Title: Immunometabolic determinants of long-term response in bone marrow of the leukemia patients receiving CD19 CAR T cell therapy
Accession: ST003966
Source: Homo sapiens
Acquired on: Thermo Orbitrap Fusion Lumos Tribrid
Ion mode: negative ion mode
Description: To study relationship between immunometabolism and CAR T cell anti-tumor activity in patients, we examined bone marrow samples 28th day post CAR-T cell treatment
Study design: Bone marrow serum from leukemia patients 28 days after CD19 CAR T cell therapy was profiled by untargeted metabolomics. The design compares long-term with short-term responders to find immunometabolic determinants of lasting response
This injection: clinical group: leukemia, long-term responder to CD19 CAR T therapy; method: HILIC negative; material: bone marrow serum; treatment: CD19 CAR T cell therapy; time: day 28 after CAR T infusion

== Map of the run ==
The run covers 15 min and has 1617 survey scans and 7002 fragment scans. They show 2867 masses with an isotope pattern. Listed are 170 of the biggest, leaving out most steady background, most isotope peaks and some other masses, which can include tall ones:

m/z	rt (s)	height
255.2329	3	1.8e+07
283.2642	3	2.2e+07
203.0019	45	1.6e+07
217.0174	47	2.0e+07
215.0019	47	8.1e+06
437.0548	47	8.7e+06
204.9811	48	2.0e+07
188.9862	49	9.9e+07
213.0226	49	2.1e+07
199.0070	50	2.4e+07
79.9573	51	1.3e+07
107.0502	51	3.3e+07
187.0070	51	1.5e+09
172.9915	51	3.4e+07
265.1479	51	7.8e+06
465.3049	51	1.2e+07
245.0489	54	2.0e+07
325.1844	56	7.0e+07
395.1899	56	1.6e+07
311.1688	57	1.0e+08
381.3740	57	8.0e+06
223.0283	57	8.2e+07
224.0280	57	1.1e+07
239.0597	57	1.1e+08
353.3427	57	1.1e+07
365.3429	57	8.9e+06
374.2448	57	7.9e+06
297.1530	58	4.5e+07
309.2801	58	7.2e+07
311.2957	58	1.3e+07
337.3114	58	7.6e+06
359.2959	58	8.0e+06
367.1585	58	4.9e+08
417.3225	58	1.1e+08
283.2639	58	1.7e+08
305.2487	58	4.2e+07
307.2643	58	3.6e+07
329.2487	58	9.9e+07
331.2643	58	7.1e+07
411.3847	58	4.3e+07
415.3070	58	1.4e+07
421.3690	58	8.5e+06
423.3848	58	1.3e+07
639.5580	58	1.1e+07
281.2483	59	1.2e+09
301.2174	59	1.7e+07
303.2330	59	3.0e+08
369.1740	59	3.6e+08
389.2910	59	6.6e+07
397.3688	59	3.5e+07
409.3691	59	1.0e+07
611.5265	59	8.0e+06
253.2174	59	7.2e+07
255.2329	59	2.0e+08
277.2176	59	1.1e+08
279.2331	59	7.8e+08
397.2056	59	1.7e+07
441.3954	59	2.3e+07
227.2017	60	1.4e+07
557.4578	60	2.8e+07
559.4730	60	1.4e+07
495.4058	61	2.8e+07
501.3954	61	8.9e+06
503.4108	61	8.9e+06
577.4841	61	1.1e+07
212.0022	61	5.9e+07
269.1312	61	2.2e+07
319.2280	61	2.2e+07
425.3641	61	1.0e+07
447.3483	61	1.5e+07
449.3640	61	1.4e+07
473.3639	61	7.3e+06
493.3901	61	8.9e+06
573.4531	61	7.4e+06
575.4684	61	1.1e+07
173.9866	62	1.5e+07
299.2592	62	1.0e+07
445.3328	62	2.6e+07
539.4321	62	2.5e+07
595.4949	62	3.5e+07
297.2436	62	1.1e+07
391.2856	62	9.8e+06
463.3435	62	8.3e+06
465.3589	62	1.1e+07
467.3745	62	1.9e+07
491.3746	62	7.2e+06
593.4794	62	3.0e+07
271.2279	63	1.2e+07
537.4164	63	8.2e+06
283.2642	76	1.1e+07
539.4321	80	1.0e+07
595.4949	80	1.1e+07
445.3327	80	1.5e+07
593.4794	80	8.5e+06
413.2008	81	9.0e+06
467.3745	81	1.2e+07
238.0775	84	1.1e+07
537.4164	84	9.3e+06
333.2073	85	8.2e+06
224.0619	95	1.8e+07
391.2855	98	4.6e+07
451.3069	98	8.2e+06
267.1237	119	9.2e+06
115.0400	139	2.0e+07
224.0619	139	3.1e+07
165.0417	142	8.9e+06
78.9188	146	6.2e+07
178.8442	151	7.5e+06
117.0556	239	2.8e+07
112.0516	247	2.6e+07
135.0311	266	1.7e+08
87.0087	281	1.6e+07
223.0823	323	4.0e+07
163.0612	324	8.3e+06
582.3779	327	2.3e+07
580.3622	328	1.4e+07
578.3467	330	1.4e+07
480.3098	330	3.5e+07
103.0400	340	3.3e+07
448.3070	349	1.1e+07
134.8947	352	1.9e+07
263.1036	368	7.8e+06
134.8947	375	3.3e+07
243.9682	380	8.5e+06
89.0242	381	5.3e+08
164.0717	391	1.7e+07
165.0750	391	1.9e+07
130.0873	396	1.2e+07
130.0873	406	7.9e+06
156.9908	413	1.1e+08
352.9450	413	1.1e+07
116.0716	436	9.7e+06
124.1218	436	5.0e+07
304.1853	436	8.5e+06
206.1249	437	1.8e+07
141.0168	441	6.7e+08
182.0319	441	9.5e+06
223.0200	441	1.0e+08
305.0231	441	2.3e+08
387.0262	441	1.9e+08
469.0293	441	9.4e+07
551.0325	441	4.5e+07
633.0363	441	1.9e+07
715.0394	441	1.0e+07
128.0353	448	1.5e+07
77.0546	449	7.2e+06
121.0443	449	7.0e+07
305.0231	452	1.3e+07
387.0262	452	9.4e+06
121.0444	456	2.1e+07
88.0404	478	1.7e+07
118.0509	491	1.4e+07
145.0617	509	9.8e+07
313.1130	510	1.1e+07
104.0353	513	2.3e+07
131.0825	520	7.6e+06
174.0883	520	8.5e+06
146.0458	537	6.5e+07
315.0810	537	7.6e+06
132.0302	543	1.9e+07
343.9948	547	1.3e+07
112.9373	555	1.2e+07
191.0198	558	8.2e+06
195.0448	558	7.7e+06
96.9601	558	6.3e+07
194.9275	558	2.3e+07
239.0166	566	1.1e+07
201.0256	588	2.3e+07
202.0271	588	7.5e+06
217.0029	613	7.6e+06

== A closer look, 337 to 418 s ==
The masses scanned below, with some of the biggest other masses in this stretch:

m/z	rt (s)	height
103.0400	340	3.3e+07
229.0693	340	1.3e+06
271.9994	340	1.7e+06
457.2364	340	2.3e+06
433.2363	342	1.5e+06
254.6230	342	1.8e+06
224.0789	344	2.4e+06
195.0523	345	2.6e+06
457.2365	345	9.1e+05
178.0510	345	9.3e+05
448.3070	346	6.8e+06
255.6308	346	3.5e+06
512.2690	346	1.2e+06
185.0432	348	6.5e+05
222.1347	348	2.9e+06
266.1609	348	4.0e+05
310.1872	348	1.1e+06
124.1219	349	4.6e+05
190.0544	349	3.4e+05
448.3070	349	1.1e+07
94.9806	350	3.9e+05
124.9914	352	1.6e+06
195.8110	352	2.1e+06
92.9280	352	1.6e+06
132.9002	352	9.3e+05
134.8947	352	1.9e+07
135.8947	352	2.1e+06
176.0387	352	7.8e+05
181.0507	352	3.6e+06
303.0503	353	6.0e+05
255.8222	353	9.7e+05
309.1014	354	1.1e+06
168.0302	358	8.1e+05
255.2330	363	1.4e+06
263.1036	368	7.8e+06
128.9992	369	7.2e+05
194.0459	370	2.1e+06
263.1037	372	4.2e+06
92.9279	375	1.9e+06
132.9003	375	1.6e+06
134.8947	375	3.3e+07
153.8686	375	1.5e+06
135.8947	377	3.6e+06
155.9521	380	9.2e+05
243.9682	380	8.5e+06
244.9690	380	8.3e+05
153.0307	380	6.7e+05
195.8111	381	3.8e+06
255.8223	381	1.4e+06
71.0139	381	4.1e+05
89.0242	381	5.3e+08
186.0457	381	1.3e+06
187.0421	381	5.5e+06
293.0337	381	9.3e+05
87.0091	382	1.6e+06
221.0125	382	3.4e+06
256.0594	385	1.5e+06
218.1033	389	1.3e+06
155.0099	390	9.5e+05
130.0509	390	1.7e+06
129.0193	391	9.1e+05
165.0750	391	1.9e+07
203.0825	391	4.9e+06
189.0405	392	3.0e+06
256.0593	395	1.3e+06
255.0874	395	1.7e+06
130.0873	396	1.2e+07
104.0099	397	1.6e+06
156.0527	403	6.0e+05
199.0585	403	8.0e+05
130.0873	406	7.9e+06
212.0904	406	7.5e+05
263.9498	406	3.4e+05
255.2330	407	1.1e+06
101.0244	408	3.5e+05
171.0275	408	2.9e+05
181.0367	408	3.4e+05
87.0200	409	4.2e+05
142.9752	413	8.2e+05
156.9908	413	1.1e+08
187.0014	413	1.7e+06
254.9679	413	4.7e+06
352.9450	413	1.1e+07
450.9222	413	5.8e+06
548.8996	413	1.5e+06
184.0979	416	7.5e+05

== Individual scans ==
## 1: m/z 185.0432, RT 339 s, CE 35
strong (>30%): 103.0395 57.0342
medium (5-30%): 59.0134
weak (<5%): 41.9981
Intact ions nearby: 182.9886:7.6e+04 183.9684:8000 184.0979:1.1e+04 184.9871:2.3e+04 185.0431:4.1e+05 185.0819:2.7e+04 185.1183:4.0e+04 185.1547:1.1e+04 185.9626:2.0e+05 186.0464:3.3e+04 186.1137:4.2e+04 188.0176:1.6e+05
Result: Likely formula C6H12O5 ([M+Na-2H]-, ion C6H10NaO5-). Class: Organooxygen compounds. This ion alone may not settle the call.
Peak formulas, by exact mass: m/z 57.0342 C3H5O-; m/z 59.0134 C2H3O2-; m/z 103.0395 C4H7O3-

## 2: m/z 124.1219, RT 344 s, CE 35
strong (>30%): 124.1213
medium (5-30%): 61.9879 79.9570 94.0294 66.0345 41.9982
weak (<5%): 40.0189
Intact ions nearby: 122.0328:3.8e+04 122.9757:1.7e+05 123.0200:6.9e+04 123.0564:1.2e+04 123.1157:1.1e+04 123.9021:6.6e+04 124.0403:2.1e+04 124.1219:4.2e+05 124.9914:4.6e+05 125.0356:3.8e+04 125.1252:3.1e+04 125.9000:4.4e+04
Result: Unknown.

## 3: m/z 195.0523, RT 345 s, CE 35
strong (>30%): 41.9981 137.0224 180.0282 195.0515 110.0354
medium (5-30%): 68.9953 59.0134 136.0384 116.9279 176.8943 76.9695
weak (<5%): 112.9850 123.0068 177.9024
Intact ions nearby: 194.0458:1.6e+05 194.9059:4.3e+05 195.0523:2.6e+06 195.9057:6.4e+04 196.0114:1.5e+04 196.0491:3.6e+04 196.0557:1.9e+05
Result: Likely formula C7H8N4O3 ([M-H]-, ion C7H7N4O3-). Class: Imidazopyrimidines.
Peak formulas, by exact mass: m/z 41.9981 CNO-; m/z 59.0134 C2H3O2-; m/z 110.0354 C4H4N3O-; m/z 136.0384 C5H4N4O-•; m/z 137.0224 C5H3N3O2-•; m/z 180.0282 C6H4N4O3-•; m/z 195.0515 C7H7N4O3- (precursor)
Ranked candidates for C7H8N4O3 [M-H]-: 0.45 1,7-dimethyluric acid, Cn1c(=O)[nH]c2[nH]c(=O)n(C)c2c1=O; 0.11 6,8-dihydroxy-3,7-dimethylpurin-2-one, Cn1c(=O)[nH]c(=O)c2c1[nH]c(=O)n2C; 0.10 1,3-dimethyluric acid, Cn1c(=O)c2[nH]c(=O)[nH]c2n(C)c1=O; 0.04 Cn1c(=O)n(C)c2c(=O)[nH]c(=O)[nH]c21; 0.30 not listed

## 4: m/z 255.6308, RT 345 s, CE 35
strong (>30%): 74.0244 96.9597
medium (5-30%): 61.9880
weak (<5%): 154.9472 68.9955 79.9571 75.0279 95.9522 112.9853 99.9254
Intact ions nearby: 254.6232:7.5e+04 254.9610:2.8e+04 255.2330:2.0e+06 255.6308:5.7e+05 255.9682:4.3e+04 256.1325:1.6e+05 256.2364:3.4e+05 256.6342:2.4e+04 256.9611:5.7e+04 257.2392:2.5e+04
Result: Likely multiply charged ion. This ion alone may not settle the call. The spectrum may be mixed.

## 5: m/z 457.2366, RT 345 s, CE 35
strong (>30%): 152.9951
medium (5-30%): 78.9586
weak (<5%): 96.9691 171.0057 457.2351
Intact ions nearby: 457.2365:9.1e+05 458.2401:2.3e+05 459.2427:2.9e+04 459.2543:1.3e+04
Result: Probably LPA 20:4, C23H39O7P, as [M-H]-.
Peak formulas, by exact mass: m/z 78.9586 O3P-; m/z 152.9951 C3H6O5P-; m/z 457.2351 C23H38O7P- (precursor)

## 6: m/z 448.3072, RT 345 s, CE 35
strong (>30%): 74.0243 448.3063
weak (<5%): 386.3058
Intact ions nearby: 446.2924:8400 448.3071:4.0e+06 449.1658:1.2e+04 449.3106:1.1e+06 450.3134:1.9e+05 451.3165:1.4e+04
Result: [M-H]- of C26H43NO5; probably Glycoursodeoxycholic acid, CC(CCC(=O)NCC(=O)O)C1CCC2C3C(O)CC4CC(O)CCC4(C)C3CCC12C or a near isomer. Class: Steroids and steroid derivatives.
Peak formulas, by exact mass: m/z 74.0243 C2H4NO2-; m/z 448.3063 C26H42NO5- (precursor)

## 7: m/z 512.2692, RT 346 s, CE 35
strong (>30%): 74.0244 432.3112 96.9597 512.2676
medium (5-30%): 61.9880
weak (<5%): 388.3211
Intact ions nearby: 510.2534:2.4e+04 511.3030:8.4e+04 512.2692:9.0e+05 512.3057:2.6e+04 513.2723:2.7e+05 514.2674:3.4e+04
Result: [M-H]- of C26H43NO7S: Sulfoglycolithocholic acid, CC(CCC(=O)NCC(=O)O)C1CCC2C3CCC4CC(OS(=O)(=O)O)CCC4(C)C3CCC12C, or an isomer much like it. Class: Steroids and steroid derivatives.
Peak formulas, by exact mass: m/z 74.0244 C2H4NO2-; m/z 96.9597 HO4S-; m/z 388.3211 C25H42NO2-; m/z 512.2676 C26H42NO7S- (precursor)
Ranked candidates for C26H43NO7S [M-H]-: 0.48 Sulfoglycolithocholic acid, CC(CCC(=O)NCC(=O)O)C1CCC2C3CCC4CC(OS(=O)(=O)O)CCC4(C)C3CCC12C; 0.52 not listed

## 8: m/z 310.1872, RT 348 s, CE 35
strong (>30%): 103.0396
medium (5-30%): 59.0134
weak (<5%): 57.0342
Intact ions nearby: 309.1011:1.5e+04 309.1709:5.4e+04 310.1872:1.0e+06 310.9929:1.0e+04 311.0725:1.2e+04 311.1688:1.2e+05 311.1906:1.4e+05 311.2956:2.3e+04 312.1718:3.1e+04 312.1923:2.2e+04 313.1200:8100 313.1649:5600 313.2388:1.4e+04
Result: Best ion formula, uncertain: C13H28NO7-.
Peak formulas, by exact mass: m/z 59.0134 C2H3O2-; m/z 103.0396 C4H7O3-

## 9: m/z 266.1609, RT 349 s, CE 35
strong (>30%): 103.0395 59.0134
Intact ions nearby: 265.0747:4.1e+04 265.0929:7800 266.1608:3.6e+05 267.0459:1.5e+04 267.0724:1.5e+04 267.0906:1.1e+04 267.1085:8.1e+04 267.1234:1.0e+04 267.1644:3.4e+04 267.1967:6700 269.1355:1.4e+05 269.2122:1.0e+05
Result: Best ion formula, uncertain: C11H24NO6-.
Peak formulas, by exact mass: m/z 59.0134 C2H3O2-; m/z 103.0395 C4H7O3-

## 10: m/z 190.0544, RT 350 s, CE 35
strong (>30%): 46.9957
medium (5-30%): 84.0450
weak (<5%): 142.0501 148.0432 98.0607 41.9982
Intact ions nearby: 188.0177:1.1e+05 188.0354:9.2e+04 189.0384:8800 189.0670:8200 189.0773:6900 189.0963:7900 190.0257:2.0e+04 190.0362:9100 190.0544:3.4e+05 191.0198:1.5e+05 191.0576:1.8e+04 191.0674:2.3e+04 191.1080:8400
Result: Putatively N-acetyl-dl-methionine (C7H13NO3S, [M-H]-): CSCCC(NC(C)=O)C(=O)O Regioisomers cannot be ruled out by MS2. Compound class: Organic acids and derivatives / Carboxylic acids and derivatives.
Peak formulas, by exact mass: m/z 46.9957 CH3S-; m/z 84.0450 C4H6NO-; m/z 98.0607 C5H8NO-; m/z 142.0501 C6H8NO3-; m/z 148.0432 C5H10NO2S-

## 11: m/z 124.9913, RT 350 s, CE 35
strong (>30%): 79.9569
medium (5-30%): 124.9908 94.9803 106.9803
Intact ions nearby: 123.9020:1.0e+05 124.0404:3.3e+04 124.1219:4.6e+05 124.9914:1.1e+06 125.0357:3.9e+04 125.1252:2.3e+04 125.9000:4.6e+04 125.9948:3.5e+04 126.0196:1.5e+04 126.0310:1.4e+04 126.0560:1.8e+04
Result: Likely Isethionic acid, O=S(=O)(O)CCO (C2H6O4S, [M-H]-). Class: Organic sulfonic acids and derivatives.
Peak formulas, by exact mass: m/z 94.9803 CH3O3S-; m/z 106.9803 C2H3O3S-; m/z 124.9908 C2H5O4S- (precursor)
Ranked candidates for C2H6O4S [M-H]-: 0.89 Isethionic acid, O=S(=O)(O)CCO; 0.11 not listed

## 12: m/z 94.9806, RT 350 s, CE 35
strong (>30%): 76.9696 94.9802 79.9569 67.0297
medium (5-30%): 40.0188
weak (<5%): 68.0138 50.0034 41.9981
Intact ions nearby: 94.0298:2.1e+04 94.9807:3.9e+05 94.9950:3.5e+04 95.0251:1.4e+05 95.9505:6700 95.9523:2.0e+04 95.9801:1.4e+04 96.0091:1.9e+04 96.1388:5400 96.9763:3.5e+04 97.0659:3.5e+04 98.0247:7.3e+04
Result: Likely inorganic or metal-containing ion.

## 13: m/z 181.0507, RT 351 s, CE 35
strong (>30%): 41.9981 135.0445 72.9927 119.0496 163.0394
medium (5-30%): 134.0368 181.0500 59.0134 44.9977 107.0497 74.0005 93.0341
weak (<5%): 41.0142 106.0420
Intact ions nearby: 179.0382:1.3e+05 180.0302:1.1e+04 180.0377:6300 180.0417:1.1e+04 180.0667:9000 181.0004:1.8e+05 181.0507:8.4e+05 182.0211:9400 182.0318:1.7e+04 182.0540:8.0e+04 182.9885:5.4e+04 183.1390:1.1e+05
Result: Composition C9H9O4-; not identified further.
Peak formulas, by exact mass: m/z 44.9977 CHO2-; m/z 59.0134 C2H3O2-; m/z 72.9927 C2HO3-; m/z 93.0341 C6H5O-; m/z 107.0497 C7H7O-; m/z 119.0496 C8H7O-; m/z 134.0368 C8H6O2-•; m/z 135.0445 C8H7O2-; m/z 163.0394 C9H7O3-; m/z 181.0500 C9H9O4- (precursor)

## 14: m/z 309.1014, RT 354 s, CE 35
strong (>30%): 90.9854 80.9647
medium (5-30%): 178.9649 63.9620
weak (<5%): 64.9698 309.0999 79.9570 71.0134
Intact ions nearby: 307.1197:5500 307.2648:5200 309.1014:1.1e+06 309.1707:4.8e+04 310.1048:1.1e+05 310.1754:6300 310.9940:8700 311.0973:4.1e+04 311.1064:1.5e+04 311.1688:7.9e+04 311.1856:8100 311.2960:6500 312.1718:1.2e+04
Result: Likely formula C12H22O7S ([M-H]-, ion C12H21O7S-). Class: Fatty Acyls.
Peak formulas, by exact mass: m/z 80.9647 HO3S-; m/z 90.9854 C2H3O2S-; m/z 178.9649 C4H3O6S-; m/z 309.0999 C12H21O7S- (precursor)
Ranked candidates for C12H22O7S [M-H]-: 0.16 4-(2-ethylhexoxy)-4-oxo-2-sulfobutanoic acid, CCCCC(CC)COC(=O)CC(C(=O)O)S(=O)(=O)O; 0.12 4-(2-ethylhexoxy)-4-oxo-3-sulfobutanoic acid, CCCCC(CC)COC(=O)C(CC(=O)O)S(=O)(=O)O; 0.08 4-octoxy-4-oxo-3-sulfobutanoic acid, CCCCCCCCOC(=O)C(CC(=O)O)S(=O)(=O)O; 0.05 4-octan-2-yloxy-4-oxo-3-sulfobutanoic acid, CCCCCCC(C)OC(=O)C(CC(=O)O)S(=O)(=O)O; 0.59 not listed

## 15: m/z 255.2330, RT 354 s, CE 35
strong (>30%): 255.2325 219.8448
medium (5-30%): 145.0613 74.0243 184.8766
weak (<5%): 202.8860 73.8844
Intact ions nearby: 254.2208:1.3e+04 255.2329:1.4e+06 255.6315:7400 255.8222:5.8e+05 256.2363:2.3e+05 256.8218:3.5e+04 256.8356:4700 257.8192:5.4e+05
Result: Best ion formula, uncertain: C16H31O2-.

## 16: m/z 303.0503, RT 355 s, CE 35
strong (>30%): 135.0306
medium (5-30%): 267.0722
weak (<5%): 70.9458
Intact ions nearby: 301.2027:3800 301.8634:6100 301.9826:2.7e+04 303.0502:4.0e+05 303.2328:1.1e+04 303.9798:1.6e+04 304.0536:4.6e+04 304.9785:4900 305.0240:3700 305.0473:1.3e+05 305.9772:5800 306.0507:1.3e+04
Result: Likely Inosine, O=c1nc[nH]c2c1ncn2C1OC(CO)C(O)C1O (C10H12N4O5, [M+Cl]-).
Peak formulas, by exact mass: m/z 135.0306 C5H3N4O- (*n1cnc2c(=O)nc[nH]c21); m/z 267.0722 C10H11N4O5-
Ranked candidates for C10H12N4O5 [M+Cl]-: 0.77 Inosine, O=c1nc[nH]c2c1ncn2C1OC(CO)C(O)C1O; 0.23 not listed

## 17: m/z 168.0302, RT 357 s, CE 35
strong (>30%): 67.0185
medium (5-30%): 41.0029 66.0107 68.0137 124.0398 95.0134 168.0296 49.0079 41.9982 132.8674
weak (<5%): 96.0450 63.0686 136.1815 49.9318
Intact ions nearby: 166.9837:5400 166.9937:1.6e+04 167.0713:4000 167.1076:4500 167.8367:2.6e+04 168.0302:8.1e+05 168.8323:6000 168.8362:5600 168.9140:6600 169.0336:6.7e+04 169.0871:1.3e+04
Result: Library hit: N-(2-furoyl)glycine; C7H7NO4; [M-H]-; O=C(O)CNC(=O)c1ccco1. Compound class: Carboxylic acids and derivatives.
Peak formulas, by exact mass: m/z 41.0029 C2HO-; m/z 49.0079 C4H-; m/z 66.0107 C4H2O-•; m/z 67.0185 C4H3O- (*c1ccco1); m/z 68.0137 C3H2NO-; m/z 95.0134 C5H3O2- (*C(=O)c1ccco1); m/z 96.0450 C5H6NO-; m/z 124.0398 C6H6NO2-; m/z 168.0296 C7H6NO4- (precursor)

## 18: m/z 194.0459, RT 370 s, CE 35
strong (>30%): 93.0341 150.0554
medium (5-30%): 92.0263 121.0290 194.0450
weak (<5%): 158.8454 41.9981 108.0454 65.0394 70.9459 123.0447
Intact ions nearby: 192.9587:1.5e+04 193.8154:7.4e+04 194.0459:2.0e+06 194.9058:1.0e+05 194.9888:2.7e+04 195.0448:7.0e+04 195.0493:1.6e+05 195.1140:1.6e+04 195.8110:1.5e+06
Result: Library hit: m-Hydroxyhippuric acid; C9H9NO4; [M-H]-; O=C(O)CNC(=O)c1cccc(O)c1. Alternative with the same formula: Salicyluric acid (O=C(O)CNC(=O)c1ccccc1O). (Benzene and substituted derivatives).
Peak formulas, by exact mass: m/z 41.9981 CNO-; m/z 65.0394 C5H5-; m/z 92.0263 C6H4O-•; m/z 93.0341 C6H5O-; m/z 121.0290 C7H5O2-; m/z 123.0447 C7H7O2-; m/z 150.0554 C8H8NO2-; m/z 194.0450 C9H8NO4- (precursor)

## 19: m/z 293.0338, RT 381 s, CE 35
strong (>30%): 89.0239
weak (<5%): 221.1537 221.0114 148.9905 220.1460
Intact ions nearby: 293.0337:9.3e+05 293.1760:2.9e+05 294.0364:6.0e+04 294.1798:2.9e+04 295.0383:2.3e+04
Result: Formula C10H14O8S ([M-H]-), rings plus double bonds: 4. No structure assigned.
Peak formulas, by exact mass: m/z 89.0239 C3H5O3-

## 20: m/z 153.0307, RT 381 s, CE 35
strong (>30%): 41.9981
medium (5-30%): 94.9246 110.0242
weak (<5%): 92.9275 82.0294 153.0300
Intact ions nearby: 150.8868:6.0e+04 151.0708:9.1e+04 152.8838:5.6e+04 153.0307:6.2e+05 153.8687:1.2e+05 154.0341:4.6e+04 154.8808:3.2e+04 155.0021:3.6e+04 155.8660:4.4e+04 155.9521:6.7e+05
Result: Composition C6H5N2O3-; not identified further.
Peak formulas, by exact mass: m/z 41.9981 CNO-; m/z 110.0242 C5H4NO2-; m/z 153.0300 C6H5N2O3- (precursor)

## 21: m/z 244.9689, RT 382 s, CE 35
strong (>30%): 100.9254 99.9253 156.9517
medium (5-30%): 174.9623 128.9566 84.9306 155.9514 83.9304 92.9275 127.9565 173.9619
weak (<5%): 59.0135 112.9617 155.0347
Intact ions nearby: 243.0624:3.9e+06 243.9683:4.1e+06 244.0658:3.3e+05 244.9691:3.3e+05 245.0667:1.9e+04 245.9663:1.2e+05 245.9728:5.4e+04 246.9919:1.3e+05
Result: Likely inorganic or metal-containing ion.

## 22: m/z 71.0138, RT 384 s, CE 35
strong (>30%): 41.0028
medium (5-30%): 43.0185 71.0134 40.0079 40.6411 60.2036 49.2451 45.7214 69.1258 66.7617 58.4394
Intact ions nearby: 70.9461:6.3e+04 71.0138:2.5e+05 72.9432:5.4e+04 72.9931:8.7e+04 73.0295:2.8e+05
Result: [M-H]- of C3H4O2; best candidate, uncertain: Acrylic acid, C=CC(=O)O.
Peak formulas, by exact mass: m/z 41.0028 C2HO-; m/z 43.0185 C2H3O-; m/z 71.0134 C3H3O2- (precursor)
Ranked candidates for C3H4O2 [M-H]-: 0.59 Acrylic acid, C=CC(=O)O; 0.41 not listed

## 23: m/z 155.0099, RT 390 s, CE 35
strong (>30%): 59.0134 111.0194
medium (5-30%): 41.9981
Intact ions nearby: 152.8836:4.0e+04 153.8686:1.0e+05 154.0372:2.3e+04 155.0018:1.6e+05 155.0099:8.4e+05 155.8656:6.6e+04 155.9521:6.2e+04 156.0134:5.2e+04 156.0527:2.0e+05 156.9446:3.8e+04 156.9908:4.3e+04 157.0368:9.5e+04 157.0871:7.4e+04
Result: Likely formula C5H4N2O4 ([M-H]-, ion C5H3N2O4-).
Peak formulas, by exact mass: m/z 41.9981 CNO-; m/z 59.0134 C2H3O2-; m/z 111.0194 C4H3N2O2-
Ranked candidates for C5H4N2O4 [M-H]-: 0.15 Orotic acid, O=C(O)c1cc(O)nc(O)n1; 0.85 not listed

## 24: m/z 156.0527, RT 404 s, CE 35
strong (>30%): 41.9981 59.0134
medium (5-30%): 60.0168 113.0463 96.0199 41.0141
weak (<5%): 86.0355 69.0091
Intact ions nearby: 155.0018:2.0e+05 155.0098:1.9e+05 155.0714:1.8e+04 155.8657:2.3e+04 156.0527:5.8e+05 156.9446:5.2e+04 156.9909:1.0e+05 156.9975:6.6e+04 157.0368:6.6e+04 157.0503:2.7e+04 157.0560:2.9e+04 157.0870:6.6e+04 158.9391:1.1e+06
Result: Likely formula C4H7N5O2 ([M-H]-, ion C4H6N5O2-).
Peak formulas, by exact mass: m/z 41.9981 CNO-; m/z 96.0199 C3H2N3O-
Ranked candidates for C4H7N5O2 [M-H]-: 0.06 5-guanidinohydantoin, N=C(N)NC1NC(=O)NC1=O; 0.05 2,4-diamino-5-hydroxyimino-1,2-dihydropyrimidin-6-one, NC1=NC(N)NC(=O)C1=NO; 0.89 not listed

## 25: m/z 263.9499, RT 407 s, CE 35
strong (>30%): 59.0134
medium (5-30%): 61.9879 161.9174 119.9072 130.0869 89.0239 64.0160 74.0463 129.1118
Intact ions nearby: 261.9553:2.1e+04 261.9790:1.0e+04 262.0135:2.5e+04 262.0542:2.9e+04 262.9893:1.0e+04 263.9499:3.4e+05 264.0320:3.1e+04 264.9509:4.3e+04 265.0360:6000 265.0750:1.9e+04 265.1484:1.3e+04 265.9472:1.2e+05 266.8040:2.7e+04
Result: Small ions: 59.0134 C2H3O2-.

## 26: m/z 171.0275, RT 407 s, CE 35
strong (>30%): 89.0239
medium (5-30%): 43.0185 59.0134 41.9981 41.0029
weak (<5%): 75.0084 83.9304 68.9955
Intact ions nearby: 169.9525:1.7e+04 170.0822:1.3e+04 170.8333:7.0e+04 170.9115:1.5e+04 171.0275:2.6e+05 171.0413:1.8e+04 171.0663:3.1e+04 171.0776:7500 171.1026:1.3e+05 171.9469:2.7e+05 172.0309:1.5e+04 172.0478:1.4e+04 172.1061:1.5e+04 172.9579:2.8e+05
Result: [M-H+HCOONa]- of C4H8O3; best candidate, uncertain: 3-hydroxybutyric acid, CC(O)CC(=O)O. This ion alone may not settle the call. The spectrum may be mixed.
Peak formulas, by exact mass: m/z 41.0029 C2HO-; m/z 43.0185 C2H3O-; m/z 59.0134 C2H3O2-; m/z 89.0239 C3H5O3-

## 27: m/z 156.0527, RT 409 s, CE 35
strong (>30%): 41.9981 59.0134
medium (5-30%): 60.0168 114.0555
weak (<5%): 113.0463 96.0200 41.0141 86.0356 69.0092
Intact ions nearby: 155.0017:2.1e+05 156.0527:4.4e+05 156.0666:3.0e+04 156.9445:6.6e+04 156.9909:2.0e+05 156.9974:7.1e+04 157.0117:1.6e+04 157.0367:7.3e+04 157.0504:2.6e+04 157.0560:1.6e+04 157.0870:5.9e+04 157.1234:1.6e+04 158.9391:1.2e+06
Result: Likely formula C4H7N5O2 ([M-H]-, ion C4H6N5O2-).
Peak formulas, by exact mass: m/z 41.9981 CNO-
Ranked candidates for C4H7N5O2 [M-H]-: 0.06 5-guanidinohydantoin, N=C(N)NC1NC(=O)NC1=O; 0.05 2,4-diamino-5-hydroxyimino-1,2-dihydropyrimidin-6-one, NC1=NC(N)NC(=O)C1=NO; 0.89 not listed

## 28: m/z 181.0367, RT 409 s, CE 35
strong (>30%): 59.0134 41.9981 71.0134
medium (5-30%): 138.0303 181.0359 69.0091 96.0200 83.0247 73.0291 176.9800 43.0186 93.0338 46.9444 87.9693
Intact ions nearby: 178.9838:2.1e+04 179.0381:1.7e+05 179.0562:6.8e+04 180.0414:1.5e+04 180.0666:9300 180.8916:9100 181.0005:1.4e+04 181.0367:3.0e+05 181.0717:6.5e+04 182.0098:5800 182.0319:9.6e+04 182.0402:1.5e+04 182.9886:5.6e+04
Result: Composition C6H5N4O3-; not identified further. Class: Imidazopyrimidines.
Peak formulas, by exact mass: m/z 41.9981 CNO-; m/z 43.0186 C2H3O-; m/z 59.0134 C2H3O2-; m/z 69.0091 C2HN2O-; m/z 71.0134 C3H3O2-; m/z 83.0247 C3H3N2O-; m/z 96.0200 C3H2N3O-; m/z 138.0303 C5H4N3O2-; m/z 181.0359 C6H5N4O3- (precursor)

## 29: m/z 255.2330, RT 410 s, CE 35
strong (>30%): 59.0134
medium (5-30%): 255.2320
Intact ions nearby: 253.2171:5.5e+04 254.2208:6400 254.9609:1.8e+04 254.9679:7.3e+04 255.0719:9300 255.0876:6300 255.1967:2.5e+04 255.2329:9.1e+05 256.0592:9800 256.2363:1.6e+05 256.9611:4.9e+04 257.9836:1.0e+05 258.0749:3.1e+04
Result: Likely formula C16H32O2 ([M-H]-, ion C16H31O2-). Class: Fatty Acyls.
Peak formulas, by exact mass: m/z 59.0134 C2H3O2-; m/z 255.2320 C16H31O2- (precursor)

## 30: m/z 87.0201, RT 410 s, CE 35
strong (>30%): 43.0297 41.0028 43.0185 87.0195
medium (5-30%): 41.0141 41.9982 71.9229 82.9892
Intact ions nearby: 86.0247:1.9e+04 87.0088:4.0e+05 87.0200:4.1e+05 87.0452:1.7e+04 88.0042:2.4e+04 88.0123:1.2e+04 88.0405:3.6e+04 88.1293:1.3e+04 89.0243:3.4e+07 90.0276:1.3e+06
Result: Composition C2H3N2O2-; not identified further. Class: Carboxylic acids and derivatives.
Peak formulas, by exact mass: m/z 41.9982 CNO-; m/z 87.0195 C2H3N2O2- (precursor)

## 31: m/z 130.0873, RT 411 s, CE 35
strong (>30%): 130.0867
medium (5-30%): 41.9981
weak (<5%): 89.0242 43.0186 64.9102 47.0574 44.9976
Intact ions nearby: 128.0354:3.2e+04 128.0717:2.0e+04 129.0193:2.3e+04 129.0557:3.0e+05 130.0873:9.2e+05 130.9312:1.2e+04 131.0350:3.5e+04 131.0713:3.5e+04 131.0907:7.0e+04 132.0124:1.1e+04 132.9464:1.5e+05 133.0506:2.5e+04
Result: Composition C6H12NO2-; not identified further.
Peak formulas, by exact mass: m/z 41.9981 CNO-; m/z 43.0186 C2H3O-; m/z 44.9976 CHO2-; m/z 130.0867 C6H12NO2- (precursor)

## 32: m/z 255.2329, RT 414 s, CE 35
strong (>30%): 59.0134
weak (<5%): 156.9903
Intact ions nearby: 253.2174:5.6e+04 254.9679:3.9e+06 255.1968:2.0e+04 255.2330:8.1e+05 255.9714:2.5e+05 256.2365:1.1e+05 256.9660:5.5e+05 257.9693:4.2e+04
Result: Likely formula C16H32O2 ([M-H]-, ion C16H31O2-). Class: Fatty Acyls.
Peak formulas, by exact mass: m/z 59.0134 C2H3O2-

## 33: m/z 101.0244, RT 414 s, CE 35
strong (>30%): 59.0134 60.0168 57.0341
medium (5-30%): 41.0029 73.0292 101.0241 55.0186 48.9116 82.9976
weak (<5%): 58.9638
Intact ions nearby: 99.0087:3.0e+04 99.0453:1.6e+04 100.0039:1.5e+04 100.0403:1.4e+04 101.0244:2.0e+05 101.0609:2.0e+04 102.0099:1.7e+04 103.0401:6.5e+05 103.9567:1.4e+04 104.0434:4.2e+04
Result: Composition C4H5O3-; not identified further. Possibly formed in the source.
Peak formulas, by exact mass: m/z 41.0029 C2HO-; m/z 55.0186 C3H3O-; m/z 57.0341 C3H5O-; m/z 59.0134 C2H3O2-; m/z 73.0292 C3H5O2-; m/z 101.0241 C4H5O3- (precursor)

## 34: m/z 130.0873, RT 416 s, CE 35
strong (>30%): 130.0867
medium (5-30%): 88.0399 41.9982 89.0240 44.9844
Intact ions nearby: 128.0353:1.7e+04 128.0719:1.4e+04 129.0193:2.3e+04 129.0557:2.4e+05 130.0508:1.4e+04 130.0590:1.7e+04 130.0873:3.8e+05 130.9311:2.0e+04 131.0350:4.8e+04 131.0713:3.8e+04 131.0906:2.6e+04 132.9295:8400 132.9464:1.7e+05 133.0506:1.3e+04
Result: Composition C6H12NO2-; not identified further. Class: Carboxylic acids and derivatives.
Peak formulas, by exact mass: m/z 41.9982 CNO-; m/z 88.0399 C3H6NO2-; m/z 130.0867 C6H12NO2- (precursor)

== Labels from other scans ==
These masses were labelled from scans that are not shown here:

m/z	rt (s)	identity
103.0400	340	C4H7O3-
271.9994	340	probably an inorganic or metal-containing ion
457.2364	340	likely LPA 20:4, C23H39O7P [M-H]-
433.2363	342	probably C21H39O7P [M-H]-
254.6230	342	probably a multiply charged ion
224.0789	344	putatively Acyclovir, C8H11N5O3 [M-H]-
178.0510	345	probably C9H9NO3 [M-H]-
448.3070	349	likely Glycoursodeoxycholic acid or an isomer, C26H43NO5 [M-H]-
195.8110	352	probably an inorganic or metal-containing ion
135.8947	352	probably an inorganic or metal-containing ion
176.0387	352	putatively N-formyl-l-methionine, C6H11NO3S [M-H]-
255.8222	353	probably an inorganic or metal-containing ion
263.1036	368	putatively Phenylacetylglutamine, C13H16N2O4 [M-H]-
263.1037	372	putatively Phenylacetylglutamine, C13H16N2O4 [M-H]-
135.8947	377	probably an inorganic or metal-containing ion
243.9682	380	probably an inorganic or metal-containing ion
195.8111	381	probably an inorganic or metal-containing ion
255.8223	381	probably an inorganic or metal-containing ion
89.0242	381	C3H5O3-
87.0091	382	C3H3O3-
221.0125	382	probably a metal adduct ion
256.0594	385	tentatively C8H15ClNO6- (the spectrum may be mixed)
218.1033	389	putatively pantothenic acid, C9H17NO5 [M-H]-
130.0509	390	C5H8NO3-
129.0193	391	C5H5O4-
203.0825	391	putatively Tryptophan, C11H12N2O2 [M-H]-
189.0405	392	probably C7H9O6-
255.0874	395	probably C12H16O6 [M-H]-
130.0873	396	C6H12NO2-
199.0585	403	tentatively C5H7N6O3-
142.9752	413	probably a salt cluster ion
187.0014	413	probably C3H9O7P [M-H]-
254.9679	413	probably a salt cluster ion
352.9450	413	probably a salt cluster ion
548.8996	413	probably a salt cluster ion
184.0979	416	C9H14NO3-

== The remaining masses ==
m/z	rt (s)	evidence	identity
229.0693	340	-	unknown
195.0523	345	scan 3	probably C7H8N4O3 [M-H]-
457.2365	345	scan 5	likely LPA 20:4, C23H39O7P [M-H]-
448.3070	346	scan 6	likely Glycoursodeoxycholic acid or an isomer, C26H43NO5 [M-H]-
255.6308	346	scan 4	probably a multiply charged ion
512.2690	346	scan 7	Sulfoglycolithocholic acid or an isomer, C26H43NO7S [M-H]-
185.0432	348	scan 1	probably C6H12O5 [M+Na-2H]-
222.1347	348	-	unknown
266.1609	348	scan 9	tentatively C11H24NO6-
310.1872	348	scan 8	tentatively C13H28NO7-
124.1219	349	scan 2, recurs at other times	unknown (perhaps background, or a peak's tail)
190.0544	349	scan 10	putatively N-acetyl-dl-methionine, C7H13NO3S [M-H]-
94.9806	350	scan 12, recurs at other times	probably an inorganic or metal-containing ion (perhaps background, or a peak's tail)
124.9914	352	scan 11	likely Isethionic acid, C2H6O4S [M-H]-
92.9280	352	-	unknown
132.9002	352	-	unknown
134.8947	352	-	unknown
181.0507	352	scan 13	C9H9O4-
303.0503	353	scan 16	likely Inosine, C10H12N4O5 [M+Cl]-
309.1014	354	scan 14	probably C12H22O7S [M-H]-
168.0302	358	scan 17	putatively N-(2-furoyl)glycine, C7H7NO4 [M-H]-
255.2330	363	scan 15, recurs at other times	tentatively C16H31O2- (perhaps background, or a peak's tail)
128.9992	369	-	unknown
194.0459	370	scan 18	putatively m-Hydroxyhippuric acid or an isomer, C9H9NO4 [M-H]-
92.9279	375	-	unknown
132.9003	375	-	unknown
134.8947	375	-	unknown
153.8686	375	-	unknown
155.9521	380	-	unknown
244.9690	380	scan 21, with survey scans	probably an isotope peak of 243.9682
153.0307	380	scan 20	C6H5N2O3-
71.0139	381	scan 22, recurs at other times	tentatively Acrylic acid, C3H4O2 [M-H]- (perhaps background, or a peak's tail)
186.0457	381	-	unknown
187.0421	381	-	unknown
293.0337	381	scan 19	probably C10H14O8S [M-H]-
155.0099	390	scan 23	probably C5H4N2O4 [M-H]-
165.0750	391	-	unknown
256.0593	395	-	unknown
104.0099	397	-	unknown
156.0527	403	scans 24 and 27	probably C4H7N5O2 [M-H]-
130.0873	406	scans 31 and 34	C6H12NO2-
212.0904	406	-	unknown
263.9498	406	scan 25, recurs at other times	unknown (perhaps background, or a peak's tail)
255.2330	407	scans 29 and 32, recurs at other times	probably C16H32O2 [M-H]- (perhaps background, or a peak's tail)
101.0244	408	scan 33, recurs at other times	C4H5O3- (perhaps background, or a peak's tail)
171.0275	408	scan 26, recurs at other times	tentatively 3-hydroxybutyric acid, C4H8O3 [M-H+HCOONa]- (the spectrum may be mixed) (perhaps background, or a peak's tail)
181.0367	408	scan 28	C6H5N4O3-
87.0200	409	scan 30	C2H3N2O2-
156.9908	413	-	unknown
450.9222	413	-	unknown